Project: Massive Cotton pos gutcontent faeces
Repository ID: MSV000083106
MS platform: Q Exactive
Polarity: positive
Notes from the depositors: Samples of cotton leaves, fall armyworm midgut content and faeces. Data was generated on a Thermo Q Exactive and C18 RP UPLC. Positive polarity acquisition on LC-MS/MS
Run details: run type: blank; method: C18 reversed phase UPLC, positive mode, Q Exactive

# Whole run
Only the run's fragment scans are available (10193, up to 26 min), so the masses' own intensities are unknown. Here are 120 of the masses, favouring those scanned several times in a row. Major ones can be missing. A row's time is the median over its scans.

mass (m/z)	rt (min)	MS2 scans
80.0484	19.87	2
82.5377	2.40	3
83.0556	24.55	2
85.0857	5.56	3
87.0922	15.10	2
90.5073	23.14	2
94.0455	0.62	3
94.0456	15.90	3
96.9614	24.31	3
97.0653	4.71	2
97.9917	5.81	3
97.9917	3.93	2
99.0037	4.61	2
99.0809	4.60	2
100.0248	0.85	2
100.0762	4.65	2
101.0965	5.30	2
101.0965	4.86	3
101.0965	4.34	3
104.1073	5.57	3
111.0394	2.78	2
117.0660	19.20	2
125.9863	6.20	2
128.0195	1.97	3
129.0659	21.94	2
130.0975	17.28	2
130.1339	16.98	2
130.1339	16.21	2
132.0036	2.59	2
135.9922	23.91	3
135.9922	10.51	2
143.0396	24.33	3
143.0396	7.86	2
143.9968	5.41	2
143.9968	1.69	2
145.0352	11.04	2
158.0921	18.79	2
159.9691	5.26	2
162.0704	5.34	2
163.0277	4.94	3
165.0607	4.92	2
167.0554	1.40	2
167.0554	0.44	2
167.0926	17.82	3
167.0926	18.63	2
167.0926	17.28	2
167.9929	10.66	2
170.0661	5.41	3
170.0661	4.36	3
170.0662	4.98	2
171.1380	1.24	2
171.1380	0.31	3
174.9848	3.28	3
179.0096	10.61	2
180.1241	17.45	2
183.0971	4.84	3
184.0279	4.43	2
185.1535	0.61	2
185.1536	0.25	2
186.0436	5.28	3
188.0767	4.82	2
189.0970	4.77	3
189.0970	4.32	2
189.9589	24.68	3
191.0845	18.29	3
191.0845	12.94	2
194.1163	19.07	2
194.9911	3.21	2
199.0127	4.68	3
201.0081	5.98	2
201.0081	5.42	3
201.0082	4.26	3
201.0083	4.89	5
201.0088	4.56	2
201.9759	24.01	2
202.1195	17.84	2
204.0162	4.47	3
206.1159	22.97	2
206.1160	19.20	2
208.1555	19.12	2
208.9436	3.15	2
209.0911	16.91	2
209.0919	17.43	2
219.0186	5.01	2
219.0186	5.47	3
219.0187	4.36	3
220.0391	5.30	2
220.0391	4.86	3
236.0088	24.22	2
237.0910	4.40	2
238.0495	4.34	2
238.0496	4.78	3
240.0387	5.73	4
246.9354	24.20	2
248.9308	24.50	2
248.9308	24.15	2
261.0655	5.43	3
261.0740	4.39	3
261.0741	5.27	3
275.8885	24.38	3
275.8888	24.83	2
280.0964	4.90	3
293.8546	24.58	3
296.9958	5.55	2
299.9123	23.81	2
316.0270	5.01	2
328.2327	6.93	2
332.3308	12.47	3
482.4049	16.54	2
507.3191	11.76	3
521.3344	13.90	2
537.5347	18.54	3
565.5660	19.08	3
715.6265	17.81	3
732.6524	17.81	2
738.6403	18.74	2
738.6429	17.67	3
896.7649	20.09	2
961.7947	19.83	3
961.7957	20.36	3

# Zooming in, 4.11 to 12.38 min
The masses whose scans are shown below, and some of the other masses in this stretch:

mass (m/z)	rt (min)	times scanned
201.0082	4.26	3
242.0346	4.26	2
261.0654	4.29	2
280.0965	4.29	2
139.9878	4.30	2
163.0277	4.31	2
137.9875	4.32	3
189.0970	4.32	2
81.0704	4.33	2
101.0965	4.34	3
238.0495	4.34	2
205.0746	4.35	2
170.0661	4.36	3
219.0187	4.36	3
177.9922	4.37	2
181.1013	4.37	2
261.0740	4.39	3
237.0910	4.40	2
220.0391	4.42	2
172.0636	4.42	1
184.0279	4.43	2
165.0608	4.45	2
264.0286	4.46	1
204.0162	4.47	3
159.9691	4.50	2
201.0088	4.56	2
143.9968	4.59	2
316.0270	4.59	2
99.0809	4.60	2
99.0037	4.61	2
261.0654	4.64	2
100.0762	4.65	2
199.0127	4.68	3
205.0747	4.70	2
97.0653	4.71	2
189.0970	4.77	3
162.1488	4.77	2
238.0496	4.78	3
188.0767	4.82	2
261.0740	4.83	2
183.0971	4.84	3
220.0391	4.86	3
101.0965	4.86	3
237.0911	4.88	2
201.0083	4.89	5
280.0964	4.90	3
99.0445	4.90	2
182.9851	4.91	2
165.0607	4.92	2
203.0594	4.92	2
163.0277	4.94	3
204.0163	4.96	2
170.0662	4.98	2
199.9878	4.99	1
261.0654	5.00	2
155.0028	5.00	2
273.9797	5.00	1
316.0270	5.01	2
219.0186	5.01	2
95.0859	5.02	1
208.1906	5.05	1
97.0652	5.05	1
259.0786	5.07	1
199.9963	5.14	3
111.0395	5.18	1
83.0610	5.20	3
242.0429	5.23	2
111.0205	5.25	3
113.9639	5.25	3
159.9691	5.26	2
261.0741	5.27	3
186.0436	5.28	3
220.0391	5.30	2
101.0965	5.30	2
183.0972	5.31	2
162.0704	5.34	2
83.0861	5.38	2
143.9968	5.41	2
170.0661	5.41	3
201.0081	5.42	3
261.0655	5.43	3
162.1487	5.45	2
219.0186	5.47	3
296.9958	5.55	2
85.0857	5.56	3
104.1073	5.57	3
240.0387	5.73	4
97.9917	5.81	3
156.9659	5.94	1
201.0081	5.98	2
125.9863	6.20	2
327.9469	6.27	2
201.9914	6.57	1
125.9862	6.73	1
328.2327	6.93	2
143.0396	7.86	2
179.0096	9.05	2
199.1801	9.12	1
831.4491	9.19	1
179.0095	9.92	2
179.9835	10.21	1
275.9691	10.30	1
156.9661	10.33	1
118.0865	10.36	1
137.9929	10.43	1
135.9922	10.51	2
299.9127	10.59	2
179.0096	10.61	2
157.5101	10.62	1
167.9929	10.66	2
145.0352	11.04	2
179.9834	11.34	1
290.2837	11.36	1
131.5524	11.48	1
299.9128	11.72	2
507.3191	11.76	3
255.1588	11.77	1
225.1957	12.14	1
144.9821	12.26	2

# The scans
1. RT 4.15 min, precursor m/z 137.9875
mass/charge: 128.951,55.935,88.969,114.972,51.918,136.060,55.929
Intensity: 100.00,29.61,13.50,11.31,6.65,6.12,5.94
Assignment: Likely inorganic or metal-containing ion. Estimated probability 0.80.

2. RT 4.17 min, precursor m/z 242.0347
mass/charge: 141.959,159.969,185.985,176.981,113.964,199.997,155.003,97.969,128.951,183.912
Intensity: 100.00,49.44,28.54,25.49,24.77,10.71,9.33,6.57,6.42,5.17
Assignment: Likely inorganic or metal-containing ion. Estimated probability 0.80.

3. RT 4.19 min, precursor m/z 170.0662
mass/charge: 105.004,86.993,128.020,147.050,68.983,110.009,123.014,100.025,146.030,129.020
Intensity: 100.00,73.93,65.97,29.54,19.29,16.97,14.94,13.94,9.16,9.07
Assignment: Likely magnesium adduct ion: MgC6H12NO3+. Estimated probability 0.86.

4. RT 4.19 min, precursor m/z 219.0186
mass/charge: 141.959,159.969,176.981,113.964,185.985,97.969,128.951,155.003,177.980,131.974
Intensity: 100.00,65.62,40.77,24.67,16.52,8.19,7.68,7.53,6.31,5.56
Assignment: Likely inorganic or metal-containing ion. Estimated probability 0.80.

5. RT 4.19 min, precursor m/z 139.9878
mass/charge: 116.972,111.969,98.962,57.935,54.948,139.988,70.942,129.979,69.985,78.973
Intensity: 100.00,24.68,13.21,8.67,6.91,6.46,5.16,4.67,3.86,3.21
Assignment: Likely inorganic or metal-containing ion. Estimated probability 0.80.

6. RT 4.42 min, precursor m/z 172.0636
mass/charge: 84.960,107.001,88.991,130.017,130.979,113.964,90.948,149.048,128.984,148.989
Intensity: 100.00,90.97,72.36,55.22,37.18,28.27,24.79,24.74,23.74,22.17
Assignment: Likely calcium adduct ion: CaC4H12N4O+. Estimated probability 0.55.

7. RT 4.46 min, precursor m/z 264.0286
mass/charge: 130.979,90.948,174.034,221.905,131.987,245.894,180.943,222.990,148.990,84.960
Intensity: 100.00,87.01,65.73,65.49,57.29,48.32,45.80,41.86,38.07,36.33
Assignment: Likely inorganic or metal-containing ion. Estimated probability 0.65.

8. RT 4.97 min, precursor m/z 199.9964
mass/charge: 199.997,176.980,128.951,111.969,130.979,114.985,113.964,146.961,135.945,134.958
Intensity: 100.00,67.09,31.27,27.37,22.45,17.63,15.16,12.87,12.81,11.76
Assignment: Likely inorganic or metal-containing ion. Estimated probability 0.80.

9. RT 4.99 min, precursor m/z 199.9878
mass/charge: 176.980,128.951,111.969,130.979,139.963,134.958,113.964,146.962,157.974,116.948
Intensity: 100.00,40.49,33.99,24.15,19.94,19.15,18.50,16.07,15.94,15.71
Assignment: Likely inorganic or metal-containing ion. Estimated probability 0.80.

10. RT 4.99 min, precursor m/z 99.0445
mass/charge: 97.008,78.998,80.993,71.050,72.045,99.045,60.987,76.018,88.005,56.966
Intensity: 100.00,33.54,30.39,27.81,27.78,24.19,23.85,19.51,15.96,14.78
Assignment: Ion formula probably C5H7O2+. This spectrum alone may not be enough to confirm it.

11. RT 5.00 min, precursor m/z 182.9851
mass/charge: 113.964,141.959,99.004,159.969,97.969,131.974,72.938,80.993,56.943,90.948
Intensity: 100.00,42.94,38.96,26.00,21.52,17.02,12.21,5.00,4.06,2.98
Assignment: Likely inorganic or metal-containing ion. Estimated probability 0.80.

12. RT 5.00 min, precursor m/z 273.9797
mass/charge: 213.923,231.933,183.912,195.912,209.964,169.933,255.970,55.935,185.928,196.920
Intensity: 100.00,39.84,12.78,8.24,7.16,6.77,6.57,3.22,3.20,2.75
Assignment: Likely inorganic or metal-containing ion. Estimated probability 0.80.

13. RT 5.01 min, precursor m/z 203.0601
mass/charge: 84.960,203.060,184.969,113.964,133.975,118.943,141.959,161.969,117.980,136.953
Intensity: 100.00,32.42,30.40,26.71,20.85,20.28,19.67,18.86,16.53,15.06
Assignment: Likely inorganic or metal-containing ion. Estimated probability 0.80.

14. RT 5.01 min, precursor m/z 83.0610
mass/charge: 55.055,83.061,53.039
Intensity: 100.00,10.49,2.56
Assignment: Composition C4H7N2+; not identified further.

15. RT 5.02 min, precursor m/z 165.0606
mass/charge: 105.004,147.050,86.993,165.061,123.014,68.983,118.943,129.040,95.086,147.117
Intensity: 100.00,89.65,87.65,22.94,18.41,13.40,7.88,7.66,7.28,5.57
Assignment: Losses from the precursor: H2O to 147.050, C3H6 to 123.014.

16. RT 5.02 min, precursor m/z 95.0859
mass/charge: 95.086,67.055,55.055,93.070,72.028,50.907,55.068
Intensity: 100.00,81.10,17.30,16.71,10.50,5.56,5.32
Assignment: Composition C7H11+; not identified further. Estimated probability 1.00.
Annotated peaks:
- 55.055 C4H7+
- 67.055 C5H7+
- 95.086 C7H11+ (precursor)

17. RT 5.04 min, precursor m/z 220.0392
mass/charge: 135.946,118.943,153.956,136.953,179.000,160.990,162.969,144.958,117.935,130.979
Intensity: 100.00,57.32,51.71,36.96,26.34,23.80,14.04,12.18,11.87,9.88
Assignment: Likely inorganic or metal-containing ion. Estimated probability 0.80.

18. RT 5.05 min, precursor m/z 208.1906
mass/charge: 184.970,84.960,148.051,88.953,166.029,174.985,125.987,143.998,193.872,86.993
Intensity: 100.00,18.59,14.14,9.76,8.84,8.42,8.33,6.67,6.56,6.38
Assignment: Likely inorganic or metal-containing ion. Estimated probability 0.80.

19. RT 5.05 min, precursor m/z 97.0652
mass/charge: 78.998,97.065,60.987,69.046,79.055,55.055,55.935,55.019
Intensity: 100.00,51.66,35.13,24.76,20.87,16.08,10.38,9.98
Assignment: Ion formula probably C6H9O+. This ion alone may not settle the call.

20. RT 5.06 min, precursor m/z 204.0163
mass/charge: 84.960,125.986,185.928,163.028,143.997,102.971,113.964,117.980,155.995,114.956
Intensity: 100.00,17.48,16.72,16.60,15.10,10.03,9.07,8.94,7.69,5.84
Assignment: Likely inorganic or metal-containing ion. Estimated probability 0.80.

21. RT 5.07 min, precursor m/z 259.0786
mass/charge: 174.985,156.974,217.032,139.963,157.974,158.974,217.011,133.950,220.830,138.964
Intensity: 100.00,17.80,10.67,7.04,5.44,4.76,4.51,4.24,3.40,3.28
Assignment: Losses from the precursor: C3H6 to 217.032. Formula candidates: C15H15O2S+ 0.30; C9H16NaO7+ 0.27.

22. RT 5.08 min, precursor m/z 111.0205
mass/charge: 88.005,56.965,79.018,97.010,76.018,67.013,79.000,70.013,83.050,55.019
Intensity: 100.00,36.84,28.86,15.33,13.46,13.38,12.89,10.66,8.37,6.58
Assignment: Small ions: 55.019 C3H3O+.

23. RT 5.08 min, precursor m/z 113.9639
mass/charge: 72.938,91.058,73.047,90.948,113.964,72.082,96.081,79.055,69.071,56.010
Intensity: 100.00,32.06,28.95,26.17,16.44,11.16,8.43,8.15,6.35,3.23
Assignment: Likely iron adduct ion: FeC2H4NO+. Estimated probability 0.97.

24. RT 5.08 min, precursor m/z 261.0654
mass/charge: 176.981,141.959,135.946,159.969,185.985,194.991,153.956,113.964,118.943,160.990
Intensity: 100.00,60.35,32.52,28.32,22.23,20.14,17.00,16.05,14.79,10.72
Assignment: Likely iron adduct ion: FeC10H18N2ONa+. Estimated probability 0.95.

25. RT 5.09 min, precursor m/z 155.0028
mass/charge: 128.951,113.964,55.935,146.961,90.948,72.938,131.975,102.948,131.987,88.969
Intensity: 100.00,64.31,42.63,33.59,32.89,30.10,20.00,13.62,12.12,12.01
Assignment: Likely inorganic or metal-containing ion. Estimated probability 0.80.

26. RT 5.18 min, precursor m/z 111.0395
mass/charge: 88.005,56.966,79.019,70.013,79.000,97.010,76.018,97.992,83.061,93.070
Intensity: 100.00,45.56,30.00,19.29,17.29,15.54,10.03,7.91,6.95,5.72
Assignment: Not annotated.

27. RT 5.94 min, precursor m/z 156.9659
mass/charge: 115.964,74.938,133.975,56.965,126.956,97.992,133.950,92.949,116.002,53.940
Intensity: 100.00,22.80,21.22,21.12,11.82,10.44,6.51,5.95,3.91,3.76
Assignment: Likely inorganic or metal-containing ion. Estimated probability 0.80.

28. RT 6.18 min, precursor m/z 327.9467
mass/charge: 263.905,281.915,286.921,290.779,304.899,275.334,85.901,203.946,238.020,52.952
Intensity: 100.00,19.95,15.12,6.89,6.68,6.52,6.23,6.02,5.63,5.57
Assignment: Likely inorganic or metal-containing ion. Estimated probability 0.80.

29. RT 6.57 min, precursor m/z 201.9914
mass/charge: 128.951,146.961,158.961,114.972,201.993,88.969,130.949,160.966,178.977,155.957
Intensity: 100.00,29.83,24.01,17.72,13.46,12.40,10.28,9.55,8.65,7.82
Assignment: Likely inorganic or metal-containing ion. Estimated probability 0.80.

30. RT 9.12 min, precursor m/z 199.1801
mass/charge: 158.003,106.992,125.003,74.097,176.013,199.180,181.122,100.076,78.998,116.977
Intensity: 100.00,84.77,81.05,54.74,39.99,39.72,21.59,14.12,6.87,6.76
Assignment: Ion formula probably C11H23N2O+. Much of the strong signal is not assigned to this ion.

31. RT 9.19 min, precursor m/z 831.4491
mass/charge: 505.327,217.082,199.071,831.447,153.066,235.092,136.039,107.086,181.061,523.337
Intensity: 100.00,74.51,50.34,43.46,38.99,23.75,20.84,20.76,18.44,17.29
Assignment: Small ions: 107.086 C8H11+.

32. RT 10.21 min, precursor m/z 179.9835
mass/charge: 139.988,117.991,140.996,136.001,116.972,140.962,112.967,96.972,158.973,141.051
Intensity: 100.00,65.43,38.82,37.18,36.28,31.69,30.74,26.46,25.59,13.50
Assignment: Likely inorganic or metal-containing ion. Estimated probability 0.80.

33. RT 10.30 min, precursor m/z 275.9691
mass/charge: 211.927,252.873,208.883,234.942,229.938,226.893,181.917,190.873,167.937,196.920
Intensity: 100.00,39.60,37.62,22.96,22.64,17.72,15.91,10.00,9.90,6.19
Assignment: Likely inorganic or metal-containing ion. Estimated probability 0.80.

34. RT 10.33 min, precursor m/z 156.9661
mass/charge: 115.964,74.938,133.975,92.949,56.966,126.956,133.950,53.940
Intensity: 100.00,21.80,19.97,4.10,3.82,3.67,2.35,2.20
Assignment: Likely inorganic or metal-containing ion. Estimated probability 0.80.

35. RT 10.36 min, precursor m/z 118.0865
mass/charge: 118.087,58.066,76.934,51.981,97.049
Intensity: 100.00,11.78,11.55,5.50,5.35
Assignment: Ion formula probably C5H12NO2+.

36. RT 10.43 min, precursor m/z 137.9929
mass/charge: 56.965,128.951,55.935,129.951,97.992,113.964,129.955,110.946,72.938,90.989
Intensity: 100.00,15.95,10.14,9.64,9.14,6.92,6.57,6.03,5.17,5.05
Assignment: Likely inorganic or metal-containing ion. Estimated probability 0.65.

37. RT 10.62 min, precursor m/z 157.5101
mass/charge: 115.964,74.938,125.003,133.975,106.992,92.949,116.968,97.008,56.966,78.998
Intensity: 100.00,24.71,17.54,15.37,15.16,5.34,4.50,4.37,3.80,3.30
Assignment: Likely inorganic or metal-containing ion. Estimated probability 0.80.

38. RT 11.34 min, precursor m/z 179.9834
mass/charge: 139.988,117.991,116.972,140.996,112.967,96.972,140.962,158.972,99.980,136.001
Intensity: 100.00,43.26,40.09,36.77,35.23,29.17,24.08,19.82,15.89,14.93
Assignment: Likely inorganic or metal-containing ion. Estimated probability 0.80.

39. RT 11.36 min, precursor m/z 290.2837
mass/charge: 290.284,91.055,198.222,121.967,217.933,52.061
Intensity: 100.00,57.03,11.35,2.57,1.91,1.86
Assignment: Composition C20H36N+; not identified further. Estimated probability 0.99. Likely class: Benzene and substituted derivatives.
Annotated peaks:
- 91.055 C7H7+
- 198.222 C13H28N+
- 290.284 C20H36N+ (precursor)

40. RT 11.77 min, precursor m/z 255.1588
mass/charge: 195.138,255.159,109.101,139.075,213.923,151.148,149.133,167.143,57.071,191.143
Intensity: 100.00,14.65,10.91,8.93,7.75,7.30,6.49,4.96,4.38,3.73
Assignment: Composition C14H23O4+; not identified further. Estimated probability 0.99.
Annotated peaks:
- 57.071 C4H9+
- 109.101 C8H13+
- 139.075 C8H11O2+
- 149.133 C11H17+
- 151.148 C11H19+
- 167.143 C11H19O+
- 195.138 C12H19O2+
- 255.159 C14H23O4+ (precursor)

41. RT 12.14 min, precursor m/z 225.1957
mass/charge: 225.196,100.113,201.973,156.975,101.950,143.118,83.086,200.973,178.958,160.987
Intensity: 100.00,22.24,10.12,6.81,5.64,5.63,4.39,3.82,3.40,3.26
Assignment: Composition C13H25N2O+; not identified further. This scan alone may not settle the call.

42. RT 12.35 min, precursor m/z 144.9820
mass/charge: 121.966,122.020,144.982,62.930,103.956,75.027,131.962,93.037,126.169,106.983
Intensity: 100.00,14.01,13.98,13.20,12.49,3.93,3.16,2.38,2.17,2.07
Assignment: Likely inorganic or metal-containing ion. Estimated probability 0.80.

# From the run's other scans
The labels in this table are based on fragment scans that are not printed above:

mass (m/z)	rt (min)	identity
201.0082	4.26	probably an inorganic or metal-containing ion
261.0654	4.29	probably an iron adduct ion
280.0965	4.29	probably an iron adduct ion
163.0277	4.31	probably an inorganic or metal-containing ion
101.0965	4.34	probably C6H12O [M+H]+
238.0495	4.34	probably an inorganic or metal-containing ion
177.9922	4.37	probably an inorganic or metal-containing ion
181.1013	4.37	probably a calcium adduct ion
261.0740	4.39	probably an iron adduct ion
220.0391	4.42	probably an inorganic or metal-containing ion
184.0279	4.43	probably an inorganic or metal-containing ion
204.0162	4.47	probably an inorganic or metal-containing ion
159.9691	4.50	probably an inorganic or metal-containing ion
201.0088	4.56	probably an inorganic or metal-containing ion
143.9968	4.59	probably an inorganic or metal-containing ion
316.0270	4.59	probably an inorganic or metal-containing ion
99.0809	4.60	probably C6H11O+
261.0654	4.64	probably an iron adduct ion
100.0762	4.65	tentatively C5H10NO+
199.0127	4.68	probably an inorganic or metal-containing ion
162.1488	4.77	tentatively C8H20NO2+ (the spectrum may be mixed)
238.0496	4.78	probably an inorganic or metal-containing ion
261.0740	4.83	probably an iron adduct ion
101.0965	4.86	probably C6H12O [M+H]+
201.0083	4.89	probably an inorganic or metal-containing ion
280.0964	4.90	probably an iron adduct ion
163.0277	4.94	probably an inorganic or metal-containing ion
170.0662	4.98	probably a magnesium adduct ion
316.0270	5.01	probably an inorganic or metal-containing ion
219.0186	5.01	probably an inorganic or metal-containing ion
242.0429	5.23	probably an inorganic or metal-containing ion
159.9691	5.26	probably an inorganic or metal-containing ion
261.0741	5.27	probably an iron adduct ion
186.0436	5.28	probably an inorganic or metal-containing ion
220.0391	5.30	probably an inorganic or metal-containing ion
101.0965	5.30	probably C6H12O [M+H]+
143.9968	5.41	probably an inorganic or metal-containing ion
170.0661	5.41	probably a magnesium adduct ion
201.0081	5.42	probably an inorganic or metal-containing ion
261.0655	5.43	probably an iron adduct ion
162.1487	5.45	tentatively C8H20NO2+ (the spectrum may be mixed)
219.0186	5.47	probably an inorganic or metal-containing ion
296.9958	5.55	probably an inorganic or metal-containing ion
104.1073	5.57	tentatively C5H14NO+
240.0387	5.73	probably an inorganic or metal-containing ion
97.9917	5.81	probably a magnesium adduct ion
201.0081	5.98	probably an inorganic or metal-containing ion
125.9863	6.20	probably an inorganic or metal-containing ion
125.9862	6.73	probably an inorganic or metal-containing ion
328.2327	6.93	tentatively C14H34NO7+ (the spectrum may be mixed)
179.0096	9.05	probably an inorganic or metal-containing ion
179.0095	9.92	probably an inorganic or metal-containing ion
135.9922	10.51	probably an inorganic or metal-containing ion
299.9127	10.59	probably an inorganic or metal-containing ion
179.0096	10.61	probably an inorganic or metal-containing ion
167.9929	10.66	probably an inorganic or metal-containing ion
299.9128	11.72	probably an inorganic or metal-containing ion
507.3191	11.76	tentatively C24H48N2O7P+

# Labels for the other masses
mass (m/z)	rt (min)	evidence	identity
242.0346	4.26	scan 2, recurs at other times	probably an inorganic or metal-containing ion (perhaps background, or a peak's tail)
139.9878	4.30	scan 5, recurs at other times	probably an inorganic or metal-containing ion (perhaps background, or a peak's tail)
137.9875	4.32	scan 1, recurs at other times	probably an inorganic or metal-containing ion (perhaps background, or a peak's tail)
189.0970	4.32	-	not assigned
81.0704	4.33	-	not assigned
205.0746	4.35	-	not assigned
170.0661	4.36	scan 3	probably a magnesium adduct ion
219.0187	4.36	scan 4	probably an inorganic or metal-containing ion
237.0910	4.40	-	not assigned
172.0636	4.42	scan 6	probably a calcium adduct ion
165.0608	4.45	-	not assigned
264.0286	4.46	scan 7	probably an inorganic or metal-containing ion
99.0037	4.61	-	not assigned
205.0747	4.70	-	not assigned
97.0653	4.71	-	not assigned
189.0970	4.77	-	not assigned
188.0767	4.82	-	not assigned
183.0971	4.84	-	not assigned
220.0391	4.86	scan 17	probably an inorganic or metal-containing ion
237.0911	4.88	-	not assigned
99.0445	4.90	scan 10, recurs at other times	tentatively C5H7O2+ (perhaps background, or a peak's tail)
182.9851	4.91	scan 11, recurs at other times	probably an inorganic or metal-containing ion (perhaps background, or a peak's tail)
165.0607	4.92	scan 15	not assigned
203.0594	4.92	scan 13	probably an inorganic or metal-containing ion
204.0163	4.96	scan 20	probably an inorganic or metal-containing ion
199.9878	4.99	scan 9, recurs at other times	probably an inorganic or metal-containing ion (perhaps background, or a peak's tail)
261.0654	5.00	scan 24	probably an iron adduct ion
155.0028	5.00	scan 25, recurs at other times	probably an inorganic or metal-containing ion (perhaps background, or a peak's tail)
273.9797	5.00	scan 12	probably an inorganic or metal-containing ion
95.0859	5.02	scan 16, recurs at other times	C7H11+ (perhaps background, or a peak's tail)
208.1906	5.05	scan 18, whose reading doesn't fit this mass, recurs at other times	not assigned (perhaps background, or a peak's tail)
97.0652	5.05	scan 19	tentatively C6H9O+
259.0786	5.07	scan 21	not assigned
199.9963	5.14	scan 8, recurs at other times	probably an inorganic or metal-containing ion (perhaps background, or a peak's tail)
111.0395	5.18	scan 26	not assigned
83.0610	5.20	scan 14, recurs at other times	probably C4H7N2+ (perhaps background, or a peak's tail)
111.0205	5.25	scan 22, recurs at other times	not assigned (perhaps background, or a peak's tail)
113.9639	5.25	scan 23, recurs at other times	probably an iron adduct ion (perhaps background, or a peak's tail)
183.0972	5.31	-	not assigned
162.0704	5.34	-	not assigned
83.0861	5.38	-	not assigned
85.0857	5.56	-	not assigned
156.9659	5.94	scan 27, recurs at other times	probably an inorganic or metal-containing ion (perhaps background, or a peak's tail)
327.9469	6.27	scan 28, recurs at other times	probably an inorganic or metal-containing ion (perhaps background, or a peak's tail)
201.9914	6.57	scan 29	probably an inorganic or metal-containing ion
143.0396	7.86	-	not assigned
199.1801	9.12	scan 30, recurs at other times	tentatively C11H23N2O+ (the spectrum may be mixed) (perhaps background, or a peak's tail)
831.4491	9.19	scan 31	not assigned
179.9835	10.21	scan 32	probably an inorganic or metal-containing ion
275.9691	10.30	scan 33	probably an inorganic or metal-containing ion
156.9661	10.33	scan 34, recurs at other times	probably an inorganic or metal-containing ion (perhaps background, or a peak's tail)
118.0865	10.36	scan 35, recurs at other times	tentatively C5H12NO2+ (perhaps background, or a peak's tail)
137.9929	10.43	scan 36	probably an inorganic or metal-containing ion
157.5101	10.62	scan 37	probably an inorganic or metal-containing ion
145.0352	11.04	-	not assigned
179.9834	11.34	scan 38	probably an inorganic or metal-containing ion
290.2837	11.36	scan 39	C20H36N+
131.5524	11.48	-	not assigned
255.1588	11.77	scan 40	C14H23O4+
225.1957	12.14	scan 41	probably C13H25N2O+
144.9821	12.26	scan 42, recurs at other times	probably an inorganic or metal-containing ion (perhaps background, or a peak's tail)